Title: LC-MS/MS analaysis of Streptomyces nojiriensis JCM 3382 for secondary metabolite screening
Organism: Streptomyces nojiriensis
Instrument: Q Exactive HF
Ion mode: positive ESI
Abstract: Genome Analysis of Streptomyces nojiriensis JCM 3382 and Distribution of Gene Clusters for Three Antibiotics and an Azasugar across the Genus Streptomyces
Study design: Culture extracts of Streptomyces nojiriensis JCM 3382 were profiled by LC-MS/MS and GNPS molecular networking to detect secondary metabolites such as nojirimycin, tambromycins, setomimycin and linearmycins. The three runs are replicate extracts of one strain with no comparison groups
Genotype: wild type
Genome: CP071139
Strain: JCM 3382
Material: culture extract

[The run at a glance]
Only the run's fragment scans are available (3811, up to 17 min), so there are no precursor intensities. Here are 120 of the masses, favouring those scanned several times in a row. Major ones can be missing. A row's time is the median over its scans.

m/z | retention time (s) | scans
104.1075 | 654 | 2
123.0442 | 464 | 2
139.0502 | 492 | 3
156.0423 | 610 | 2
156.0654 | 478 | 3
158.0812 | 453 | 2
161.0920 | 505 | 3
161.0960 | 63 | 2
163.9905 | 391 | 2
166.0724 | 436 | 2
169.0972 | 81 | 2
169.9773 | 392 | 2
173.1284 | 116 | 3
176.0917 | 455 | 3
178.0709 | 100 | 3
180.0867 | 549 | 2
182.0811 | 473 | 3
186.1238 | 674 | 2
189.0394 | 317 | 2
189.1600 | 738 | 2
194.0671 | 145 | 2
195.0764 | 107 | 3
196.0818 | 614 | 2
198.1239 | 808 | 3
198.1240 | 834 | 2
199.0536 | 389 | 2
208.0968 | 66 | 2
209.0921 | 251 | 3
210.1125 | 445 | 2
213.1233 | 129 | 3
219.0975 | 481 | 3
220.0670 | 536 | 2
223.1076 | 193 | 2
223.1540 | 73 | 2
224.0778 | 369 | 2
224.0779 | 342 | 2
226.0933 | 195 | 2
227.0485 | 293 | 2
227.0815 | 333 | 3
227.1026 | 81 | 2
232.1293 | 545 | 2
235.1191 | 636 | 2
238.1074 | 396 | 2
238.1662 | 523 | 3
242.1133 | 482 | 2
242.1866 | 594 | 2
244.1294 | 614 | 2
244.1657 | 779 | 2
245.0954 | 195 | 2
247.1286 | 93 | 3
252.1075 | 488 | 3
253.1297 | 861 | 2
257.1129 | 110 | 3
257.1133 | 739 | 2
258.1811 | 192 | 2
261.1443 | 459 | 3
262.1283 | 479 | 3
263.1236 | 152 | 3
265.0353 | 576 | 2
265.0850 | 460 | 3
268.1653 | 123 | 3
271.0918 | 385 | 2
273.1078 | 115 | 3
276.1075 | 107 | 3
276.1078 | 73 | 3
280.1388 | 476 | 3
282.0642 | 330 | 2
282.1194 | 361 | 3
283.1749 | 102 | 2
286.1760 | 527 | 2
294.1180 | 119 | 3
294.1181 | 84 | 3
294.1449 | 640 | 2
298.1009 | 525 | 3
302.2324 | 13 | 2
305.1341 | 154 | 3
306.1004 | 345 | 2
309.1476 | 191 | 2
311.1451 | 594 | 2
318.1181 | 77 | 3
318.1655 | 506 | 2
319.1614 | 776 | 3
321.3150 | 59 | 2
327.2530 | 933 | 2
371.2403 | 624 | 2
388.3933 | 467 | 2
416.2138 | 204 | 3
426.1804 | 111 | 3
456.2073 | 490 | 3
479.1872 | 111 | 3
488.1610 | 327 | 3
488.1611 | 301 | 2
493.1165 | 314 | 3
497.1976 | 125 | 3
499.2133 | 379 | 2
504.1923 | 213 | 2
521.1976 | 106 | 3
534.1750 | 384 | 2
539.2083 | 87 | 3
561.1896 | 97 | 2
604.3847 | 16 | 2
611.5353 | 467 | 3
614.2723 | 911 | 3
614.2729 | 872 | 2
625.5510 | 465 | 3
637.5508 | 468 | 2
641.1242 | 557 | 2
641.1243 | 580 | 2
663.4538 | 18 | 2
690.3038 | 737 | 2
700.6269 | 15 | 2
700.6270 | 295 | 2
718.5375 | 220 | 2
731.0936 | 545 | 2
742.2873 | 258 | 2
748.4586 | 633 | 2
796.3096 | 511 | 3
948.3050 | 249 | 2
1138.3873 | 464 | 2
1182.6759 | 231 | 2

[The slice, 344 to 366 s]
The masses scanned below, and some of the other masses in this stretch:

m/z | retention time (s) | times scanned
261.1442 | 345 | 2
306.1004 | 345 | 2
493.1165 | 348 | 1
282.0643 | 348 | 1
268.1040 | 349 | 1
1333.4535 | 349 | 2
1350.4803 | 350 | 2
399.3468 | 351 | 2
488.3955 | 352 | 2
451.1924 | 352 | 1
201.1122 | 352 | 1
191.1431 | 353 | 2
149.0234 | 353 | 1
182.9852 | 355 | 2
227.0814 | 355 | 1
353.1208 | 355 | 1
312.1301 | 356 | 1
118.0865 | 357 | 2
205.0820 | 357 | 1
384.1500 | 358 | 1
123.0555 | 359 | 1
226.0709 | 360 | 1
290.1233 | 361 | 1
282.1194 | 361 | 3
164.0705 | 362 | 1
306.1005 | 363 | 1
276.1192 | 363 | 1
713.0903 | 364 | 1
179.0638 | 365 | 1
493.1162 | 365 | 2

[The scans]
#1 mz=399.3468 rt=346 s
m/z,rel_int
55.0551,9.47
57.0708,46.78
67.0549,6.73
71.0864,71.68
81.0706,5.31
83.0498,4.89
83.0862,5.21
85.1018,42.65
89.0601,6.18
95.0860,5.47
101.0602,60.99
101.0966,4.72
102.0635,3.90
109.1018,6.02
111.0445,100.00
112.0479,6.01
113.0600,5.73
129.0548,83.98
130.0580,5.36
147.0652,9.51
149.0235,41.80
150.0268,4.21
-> Ion C24H47O4+, likely [M+H]+ of C24H46O4; structure open. Class: Fatty Acyls.
Chance of each structure for C24H46O4 [M+H]+:
- 0.16 bis(7-methyloctyl) hexanedioate, CC(C)CCCCCCOC(=O)CCCCC(=O)OCCCCCCC(C)C
- 0.03 dinonyl hexanedioate, CCCCCCCCCOC(=O)CCCCC(=O)OCCCCCCCCC
- 0.81 none of these
Assigned peaks:
- m/z 55.0551 C4H7+
- m/z 57.0708 C4H9+
- m/z 67.0549 C5H7+
- m/z 71.0864 C5H11+
- m/z 81.0706 C6H9+
- m/z 83.0498 C5H7O+
- m/z 83.0862 C6H11+
- m/z 85.1018 C6H13+
- m/z 95.0860 C7H11+
- m/z 101.0602 C5H9O2+
- m/z 101.0966 C6H13O+
- m/z 109.1018 C8H13+
- m/z 111.0445 C6H7O2+
- m/z 113.0600 C6H9O2+
- m/z 129.0548 C6H9O3+
- m/z 147.0652 C6H11O4+

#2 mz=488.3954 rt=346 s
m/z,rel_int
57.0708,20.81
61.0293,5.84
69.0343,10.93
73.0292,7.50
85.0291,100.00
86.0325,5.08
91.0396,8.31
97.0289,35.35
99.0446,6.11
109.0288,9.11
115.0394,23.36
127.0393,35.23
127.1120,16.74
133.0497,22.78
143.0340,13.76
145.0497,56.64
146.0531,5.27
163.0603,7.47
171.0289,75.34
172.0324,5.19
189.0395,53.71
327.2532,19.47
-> By mass alone: 133.0497 C5H9O4+, 127.1120 C8H15O+, 127.0393 C6H7O3+, 115.0394 C5H7O3+, 109.0288 C6H5O2+, 99.0446 C5H7O2+, 97.0289 C5H5O2+, 91.0396 C3H7O3+, 85.0291 C4H5O2+.

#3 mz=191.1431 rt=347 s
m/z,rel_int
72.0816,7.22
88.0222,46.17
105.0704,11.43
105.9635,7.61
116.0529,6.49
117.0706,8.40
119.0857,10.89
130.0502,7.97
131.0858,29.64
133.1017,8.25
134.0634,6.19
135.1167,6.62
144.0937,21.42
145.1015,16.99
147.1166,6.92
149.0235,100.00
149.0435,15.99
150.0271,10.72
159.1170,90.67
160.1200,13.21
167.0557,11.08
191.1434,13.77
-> Composition C13H19O+; not identified further.

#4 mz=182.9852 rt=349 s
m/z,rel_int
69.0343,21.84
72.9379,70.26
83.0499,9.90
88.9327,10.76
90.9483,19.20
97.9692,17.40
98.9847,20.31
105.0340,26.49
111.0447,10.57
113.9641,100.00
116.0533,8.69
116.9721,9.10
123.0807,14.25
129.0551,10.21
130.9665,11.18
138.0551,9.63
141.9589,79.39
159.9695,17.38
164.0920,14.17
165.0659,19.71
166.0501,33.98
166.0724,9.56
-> No confident match or formula.

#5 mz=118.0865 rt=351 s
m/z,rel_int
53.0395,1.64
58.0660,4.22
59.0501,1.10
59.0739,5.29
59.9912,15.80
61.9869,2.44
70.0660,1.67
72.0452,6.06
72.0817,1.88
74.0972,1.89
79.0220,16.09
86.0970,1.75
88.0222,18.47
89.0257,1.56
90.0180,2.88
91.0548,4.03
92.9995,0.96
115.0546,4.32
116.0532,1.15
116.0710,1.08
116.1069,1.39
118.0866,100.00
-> Best ion formula, uncertain: C5H12NO2+.

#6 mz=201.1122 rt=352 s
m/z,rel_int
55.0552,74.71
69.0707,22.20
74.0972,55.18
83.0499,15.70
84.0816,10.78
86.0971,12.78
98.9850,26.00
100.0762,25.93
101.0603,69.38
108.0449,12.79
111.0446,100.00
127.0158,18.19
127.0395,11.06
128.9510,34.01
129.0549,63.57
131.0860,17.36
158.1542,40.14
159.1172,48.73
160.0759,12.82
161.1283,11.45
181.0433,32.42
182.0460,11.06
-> The ion at 101.0603 would be the monomer if this is a proton-bound dimer. Precursor loses C5H8O4 to 69.0707, C6H10O4 to 55.0552. By mass alone: 129.0549 C6H9O3+, 127.0395 C6H7O3+, 111.0446 C6H7O2+, 101.0603 C5H9O2+, 83.0499 C5H7O+.

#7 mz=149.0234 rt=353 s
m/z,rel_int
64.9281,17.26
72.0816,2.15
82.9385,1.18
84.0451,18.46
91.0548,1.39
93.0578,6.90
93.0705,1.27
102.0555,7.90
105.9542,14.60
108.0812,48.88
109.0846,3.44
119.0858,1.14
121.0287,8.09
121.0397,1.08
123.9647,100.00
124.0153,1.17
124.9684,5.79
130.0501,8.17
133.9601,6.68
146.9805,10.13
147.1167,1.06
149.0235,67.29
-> Best ion formula, uncertain: C8H5O3+. Possibly formed in the source. Some main peaks are unassigned, so the spectrum may be mixed.

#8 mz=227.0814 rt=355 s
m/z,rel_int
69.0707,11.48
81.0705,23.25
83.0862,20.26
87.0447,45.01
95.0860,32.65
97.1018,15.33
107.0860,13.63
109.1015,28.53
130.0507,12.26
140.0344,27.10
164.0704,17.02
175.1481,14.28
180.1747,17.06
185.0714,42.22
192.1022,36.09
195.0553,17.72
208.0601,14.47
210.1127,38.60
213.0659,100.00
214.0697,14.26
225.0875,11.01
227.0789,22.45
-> Ion C13H11N2O2+, likely [M+H]+ of C13H10N2O2; structure open.

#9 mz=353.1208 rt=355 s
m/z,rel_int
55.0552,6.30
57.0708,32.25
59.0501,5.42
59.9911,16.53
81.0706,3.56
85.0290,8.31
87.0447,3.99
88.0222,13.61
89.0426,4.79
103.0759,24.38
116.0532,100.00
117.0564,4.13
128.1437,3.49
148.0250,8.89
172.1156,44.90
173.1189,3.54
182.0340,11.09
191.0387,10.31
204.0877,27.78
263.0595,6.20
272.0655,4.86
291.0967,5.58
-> By mass alone: 103.0759 C5H11O2+, 85.0290 C4H5O2+.

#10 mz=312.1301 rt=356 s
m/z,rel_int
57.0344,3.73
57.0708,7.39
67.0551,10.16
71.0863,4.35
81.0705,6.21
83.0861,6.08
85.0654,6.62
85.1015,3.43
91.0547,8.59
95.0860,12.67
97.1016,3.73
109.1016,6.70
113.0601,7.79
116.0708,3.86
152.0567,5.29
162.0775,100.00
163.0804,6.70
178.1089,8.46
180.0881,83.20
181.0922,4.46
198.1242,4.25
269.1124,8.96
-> Ion C12H18N5O5+, likely [M+H]+ of C12H17N5O5; structure open. Class: Purine nucleosides.
Chance of each structure for C12H17N5O5 [M+H]+:
- 0.14 OCCNc1ncnc2c1ncn2C1OC(CO)C(O)C1O
- 0.03 N2,N2-Dimethylguanosine, CN(C)c1nc2c(ncn2C2OC(CO)C(O)C2O)c(=O)[nH]1
- 0.83 none of these
Assigned peaks:
- m/z 57.0708 C4H9+
- m/z 67.0551 C5H7+
- m/z 71.0863 C5H11+
- m/z 81.0705 C6H9+
- m/z 83.0861 C6H11+
- m/z 85.0654 C5H9O+
- m/z 91.0547 C7H7+
- m/z 95.0860 C7H11+
- m/z 109.1016 C8H13+
- m/z 113.0601 C6H9O2+
- m/z 180.0881 C7H10N5O+
- m/z 198.1242 C9H16N3O2+

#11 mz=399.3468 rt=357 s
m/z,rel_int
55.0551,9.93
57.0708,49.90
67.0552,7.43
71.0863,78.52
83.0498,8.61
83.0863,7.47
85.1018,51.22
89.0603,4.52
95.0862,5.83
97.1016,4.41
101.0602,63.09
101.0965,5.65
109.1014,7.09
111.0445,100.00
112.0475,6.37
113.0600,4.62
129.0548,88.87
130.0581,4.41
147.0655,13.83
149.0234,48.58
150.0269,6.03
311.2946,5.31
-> Ion C24H47O4+, likely [M+H]+ of C24H46O4; structure open. Class: Fatty Acyls.
Chance of each structure for C24H46O4 [M+H]+:
- 0.16 bis(7-methyloctyl) hexanedioate, CC(C)CCCCCCOC(=O)CCCCC(=O)OCCCCCCC(C)C
- 0.03 dinonyl hexanedioate, CCCCCCCCCOC(=O)CCCCC(=O)OCCCCCCCCC
- 0.81 none of these
Assigned peaks:
- m/z 55.0551 C4H7+
- m/z 57.0708 C4H9+
- m/z 67.0552 C5H7+
- m/z 71.0863 C5H11+
- m/z 83.0498 C5H7O+
- m/z 83.0863 C6H11+
- m/z 85.1018 C6H13+
- m/z 95.0862 C7H11+
- m/z 97.1016 C7H13+
- m/z 101.0602 C5H9O2+
- m/z 101.0965 C6H13O+
- m/z 109.1014 C8H13+
- m/z 111.0445 C6H7O2+
- m/z 113.0600 C6H9O2+
- m/z 129.0548 C6H9O3+
- m/z 147.0655 C6H11O4+
- m/z 311.2946 C20H39O2+ (C4H8O2 lost)

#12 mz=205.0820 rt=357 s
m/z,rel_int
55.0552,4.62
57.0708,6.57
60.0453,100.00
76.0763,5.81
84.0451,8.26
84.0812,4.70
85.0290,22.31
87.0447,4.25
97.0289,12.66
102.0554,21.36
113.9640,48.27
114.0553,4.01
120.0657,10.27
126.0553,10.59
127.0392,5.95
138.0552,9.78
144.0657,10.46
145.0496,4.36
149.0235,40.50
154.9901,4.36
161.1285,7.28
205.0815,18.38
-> Best ion formula, uncertain: C7H13N2O5+. The call may need more than this one scan.
Chance of each structure for C7H12N2O5 [M+H]+:
- 0.42 glycyl-glutamate, NCC(=O)NC(CCC(=O)O)C(=O)O
- 0.58 none of these
Assigned peaks:
- m/z 55.0552 C4H7+
- m/z 57.0708 C4H9+
- m/z 60.0453 C2H6NO+
- m/z 76.0763 C3H10NO+
- m/z 84.0451 C4H6NO+
- m/z 84.0812 C5H10N+
- m/z 85.0290 C4H5O2+
- m/z 87.0447 C4H7O2+
- m/z 97.0289 C5H5O2+
- m/z 102.0554 C4H8NO2+
- m/z 114.0553 C5H8NO2+ (C2H5NO3 lost)
- m/z 120.0657 C4H10NO3+ (C3H3NO2 lost)
- m/z 126.0553 C6H8NO2+ (CH5NO3 lost)
- m/z 127.0392 C6H7O3+ (CH6N2O2 lost)
- m/z 144.0657 C6H10NO3+ (CH3NO2 lost)
- m/z 145.0496 C6H9O4+ (CH4N2O lost)
- m/z 205.0815 C7H13N2O5+ (precursor)

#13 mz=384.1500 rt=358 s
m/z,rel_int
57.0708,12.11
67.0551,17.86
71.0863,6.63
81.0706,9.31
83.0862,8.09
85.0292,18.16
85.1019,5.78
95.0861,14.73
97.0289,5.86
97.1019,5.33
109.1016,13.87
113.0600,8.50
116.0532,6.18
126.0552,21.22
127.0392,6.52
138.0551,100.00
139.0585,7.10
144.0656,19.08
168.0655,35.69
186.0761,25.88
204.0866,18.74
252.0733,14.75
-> Tentatively Glycan Lacto-N-biose, CC(=O)NC1C(O)OC(CO)C(O)C1OC1OC(CO)C(O)C(O)C1O or a related isomer (C14H25NO11, [M+H]+). Class: Organooxygen compounds.
Assigned peaks:
- m/z 57.0708 C4H9+
- m/z 67.0551 C5H7+
- m/z 71.0863 C5H11+
- m/z 81.0706 C6H9+
- m/z 83.0862 C6H11+
- m/z 85.0292 C4H5O2+
- m/z 85.1019 C6H13+
- m/z 95.0861 C7H11+
- m/z 97.0289 C5H5O2+
- m/z 97.1019 C7H13+
- m/z 109.1016 C8H13+
- m/z 113.0600 C6H9O2+
- m/z 126.0552 C6H8NO2+
- m/z 127.0392 C6H7O3+
- m/z 138.0551 C7H8NO2+
- m/z 144.0656 C6H10NO3+
- m/z 168.0655 C8H10NO3+
- m/z 186.0761 C8H12NO4+
- m/z 204.0866 C8H14NO5+

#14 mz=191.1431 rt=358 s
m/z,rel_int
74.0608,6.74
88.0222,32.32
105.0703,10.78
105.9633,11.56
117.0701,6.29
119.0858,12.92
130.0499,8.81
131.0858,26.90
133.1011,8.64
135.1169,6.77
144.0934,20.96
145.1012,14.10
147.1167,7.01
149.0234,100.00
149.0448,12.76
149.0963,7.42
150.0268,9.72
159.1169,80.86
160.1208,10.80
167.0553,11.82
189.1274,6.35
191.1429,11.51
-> Composition C13H19O+; not identified further.

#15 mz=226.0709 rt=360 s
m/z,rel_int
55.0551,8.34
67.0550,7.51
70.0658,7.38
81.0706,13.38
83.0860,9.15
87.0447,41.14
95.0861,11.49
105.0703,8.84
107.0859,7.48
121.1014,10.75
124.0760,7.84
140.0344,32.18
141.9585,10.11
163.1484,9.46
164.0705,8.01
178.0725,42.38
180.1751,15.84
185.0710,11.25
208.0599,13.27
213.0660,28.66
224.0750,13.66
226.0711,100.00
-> Ion C10H12NO5+, likely [M+H]+ of C10H11NO5; structure open.

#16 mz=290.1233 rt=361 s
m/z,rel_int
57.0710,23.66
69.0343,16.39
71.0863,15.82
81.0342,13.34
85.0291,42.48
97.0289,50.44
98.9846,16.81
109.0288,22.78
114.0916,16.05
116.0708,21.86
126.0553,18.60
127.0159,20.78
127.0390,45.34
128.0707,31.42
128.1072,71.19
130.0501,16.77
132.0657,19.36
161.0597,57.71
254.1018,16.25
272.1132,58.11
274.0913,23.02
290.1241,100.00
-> Ion C12H20NO7+, likely [M+H]+ of C12H19NO7; structure open.
Assigned peaks:
- m/z 57.0710 C4H9+
- m/z 69.0343 C4H5O+
- m/z 71.0863 C5H11+
- m/z 81.0342 C5H5O+
- m/z 85.0291 C4H5O2+
- m/z 97.0289 C5H5O2+
- m/z 109.0288 C6H5O2+
- m/z 114.0916 C6H12NO+
- m/z 116.0708 C5H10NO2+
- m/z 126.0553 C6H8NO2+
- m/z 127.0390 C6H7O3+
- m/z 128.0707 C6H10NO2+
- m/z 128.1072 C7H14NO+
- m/z 130.0501 C5H8NO3+
- m/z 132.0657 C5H10NO3+
- m/z 161.0597 C10H9O2+
- m/z 272.1132 C12H18NO6+ (H2O lost)
- m/z 290.1241 C12H20NO7+ (precursor)

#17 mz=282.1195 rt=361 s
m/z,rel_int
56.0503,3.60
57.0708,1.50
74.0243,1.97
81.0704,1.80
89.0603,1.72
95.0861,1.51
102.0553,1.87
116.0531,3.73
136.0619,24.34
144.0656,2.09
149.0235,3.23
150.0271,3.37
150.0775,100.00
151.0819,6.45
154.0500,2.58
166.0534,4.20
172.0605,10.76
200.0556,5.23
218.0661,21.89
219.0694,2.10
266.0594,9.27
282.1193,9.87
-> Composition C11H16N5O4+; not identified further.
Assigned peaks:
- m/z 136.0619 C5H6N5+
- m/z 150.0775 C6H8N5+
- m/z 172.0605 C7H10NO4+
- m/z 282.1193 C11H16N5O4+ (precursor)

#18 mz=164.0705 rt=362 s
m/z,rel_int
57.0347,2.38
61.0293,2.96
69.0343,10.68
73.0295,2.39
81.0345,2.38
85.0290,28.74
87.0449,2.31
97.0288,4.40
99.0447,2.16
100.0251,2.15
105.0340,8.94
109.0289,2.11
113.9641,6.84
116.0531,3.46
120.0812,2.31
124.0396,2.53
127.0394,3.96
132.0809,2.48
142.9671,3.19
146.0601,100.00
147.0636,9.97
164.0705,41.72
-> Ion C9H10NO2+, likely [M+H]+ of C9H9NO2; structure open.
Chance of each structure for C9H9NO2 [M+H]+:
- 0.40 3-hydroxy-3-methyloxindole, CC1(O)C(=O)Nc2ccccc21
- 0.60 none of these
Assigned peaks:
- m/z 69.0343 C4H5O+ (C5H5NO lost)
- m/z 85.0290 C4H5O2+ (C5H5N lost)
- m/z 97.0288 C5H5O2+ (C4H5N lost)
- m/z 105.0340 C7H5O+ (C2H5NO lost)
- m/z 146.0601 C9H8NO+ (H2O lost)
- m/z 164.0705 C9H10NO2+ (precursor)

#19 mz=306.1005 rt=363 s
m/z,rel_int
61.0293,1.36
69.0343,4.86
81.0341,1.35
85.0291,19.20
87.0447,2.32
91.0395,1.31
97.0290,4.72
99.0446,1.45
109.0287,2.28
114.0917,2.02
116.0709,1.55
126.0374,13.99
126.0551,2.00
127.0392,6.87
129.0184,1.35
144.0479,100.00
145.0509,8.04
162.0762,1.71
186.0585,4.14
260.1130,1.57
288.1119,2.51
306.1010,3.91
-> Ion C12H20NO6S+, likely [M+H]+ of C12H19NO6S; structure open.
Chance of each structure for C12H19NO6S [M+H]+:
- 0.21 Cc1ncsc1CCOC1OC(CO)C(O)C(O)C1O (in silico)
- 0.03 Cc1csc(CCOC2OC(CO)C(O)C(O)C2O)n1
- 0.76 none of these
Assigned peaks:
- m/z 69.0343 C4H5O+
- m/z 85.0291 C4H5O2+
- m/z 97.0290 C5H5O2+
- m/z 126.0374 C6H8NS+
- m/z 144.0479 C6H10NOS+
- m/z 186.0585 C8H12NO2S+
- m/z 306.1010 C12H20NO6S+ (precursor)

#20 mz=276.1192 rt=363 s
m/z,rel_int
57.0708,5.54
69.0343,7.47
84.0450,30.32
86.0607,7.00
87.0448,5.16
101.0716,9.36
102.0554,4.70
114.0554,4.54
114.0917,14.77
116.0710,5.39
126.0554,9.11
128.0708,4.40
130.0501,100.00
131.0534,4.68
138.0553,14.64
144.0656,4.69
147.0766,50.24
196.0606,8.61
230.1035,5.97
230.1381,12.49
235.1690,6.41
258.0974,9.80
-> Composition C10H18N3O6+; not identified further. Class: Carboxylic acids and derivatives.
Assigned peaks:
- m/z 57.0708 C4H9+
- m/z 69.0343 C4H5O+
- m/z 84.0450 C4H6NO+
- m/z 86.0607 C4H8NO+
- m/z 87.0448 C4H7O2+
- m/z 101.0716 C4H9N2O+
- m/z 102.0554 C4H8NO2+
- m/z 114.0554 C5H8NO2+
- m/z 114.0917 C6H12NO+
- m/z 116.0710 C5H10NO2+
- m/z 126.0554 C6H8NO2+
- m/z 128.0708 C6H10NO2+
- m/z 130.0501 C5H8NO3+
- m/z 138.0553 C7H8NO2+
- m/z 144.0656 C6H10NO3+
- m/z 147.0766 C5H11N2O3+
- m/z 196.0606 C9H10NO4+

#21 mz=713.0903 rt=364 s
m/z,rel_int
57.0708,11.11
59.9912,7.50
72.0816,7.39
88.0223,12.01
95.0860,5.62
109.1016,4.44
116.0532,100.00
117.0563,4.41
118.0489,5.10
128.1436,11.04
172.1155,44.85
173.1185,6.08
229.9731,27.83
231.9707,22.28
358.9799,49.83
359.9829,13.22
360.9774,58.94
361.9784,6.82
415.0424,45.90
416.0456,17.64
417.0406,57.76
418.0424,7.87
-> By mass alone: 128.1436 C8H18N+, 95.0860 C7H11+.

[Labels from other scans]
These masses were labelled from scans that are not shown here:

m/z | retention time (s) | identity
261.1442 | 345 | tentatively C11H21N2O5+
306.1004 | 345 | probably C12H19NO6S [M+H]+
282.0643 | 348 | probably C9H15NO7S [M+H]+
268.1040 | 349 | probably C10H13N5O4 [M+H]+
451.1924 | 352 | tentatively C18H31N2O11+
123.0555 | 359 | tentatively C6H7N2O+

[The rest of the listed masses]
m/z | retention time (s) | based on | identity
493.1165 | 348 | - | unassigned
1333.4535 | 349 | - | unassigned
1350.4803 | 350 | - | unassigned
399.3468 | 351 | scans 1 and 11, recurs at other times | probably C24H46O4 [M+H]+ (perhaps background, or a peak's tail)
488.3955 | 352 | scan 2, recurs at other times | unassigned (perhaps background, or a peak's tail)
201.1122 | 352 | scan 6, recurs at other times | unassigned (perhaps background, or a peak's tail)
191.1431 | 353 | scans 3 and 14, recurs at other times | probably C13H19O+ (perhaps background, or a peak's tail)
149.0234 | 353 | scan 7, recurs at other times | tentatively C8H5O3+ (the spectrum may be mixed) (perhaps background, or a peak's tail)
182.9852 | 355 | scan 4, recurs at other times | unassigned (perhaps background, or a peak's tail)
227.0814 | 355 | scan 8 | probably C13H10N2O2 [M+H]+
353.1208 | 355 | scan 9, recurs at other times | unassigned (perhaps background, or a peak's tail)
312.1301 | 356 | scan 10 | probably C12H17N5O5 [M+H]+
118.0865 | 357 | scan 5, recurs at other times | tentatively C5H12NO2+ (perhaps background, or a peak's tail)
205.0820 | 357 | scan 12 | tentatively C7H13N2O5+
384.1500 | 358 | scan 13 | tentatively Glycan Lacto-N-biose or an isomer, C14H25NO11 [M+H]+
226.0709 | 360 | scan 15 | probably C10H11NO5 [M+H]+
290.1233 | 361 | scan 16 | probably C12H19NO7 [M+H]+
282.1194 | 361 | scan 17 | C11H16N5O4+
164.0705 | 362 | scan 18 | probably C9H9NO2 [M+H]+
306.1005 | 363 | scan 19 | probably C12H19NO6S [M+H]+
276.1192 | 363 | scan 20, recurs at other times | C10H18N3O6+ (perhaps background, or a peak's tail)
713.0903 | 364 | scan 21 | unassigned
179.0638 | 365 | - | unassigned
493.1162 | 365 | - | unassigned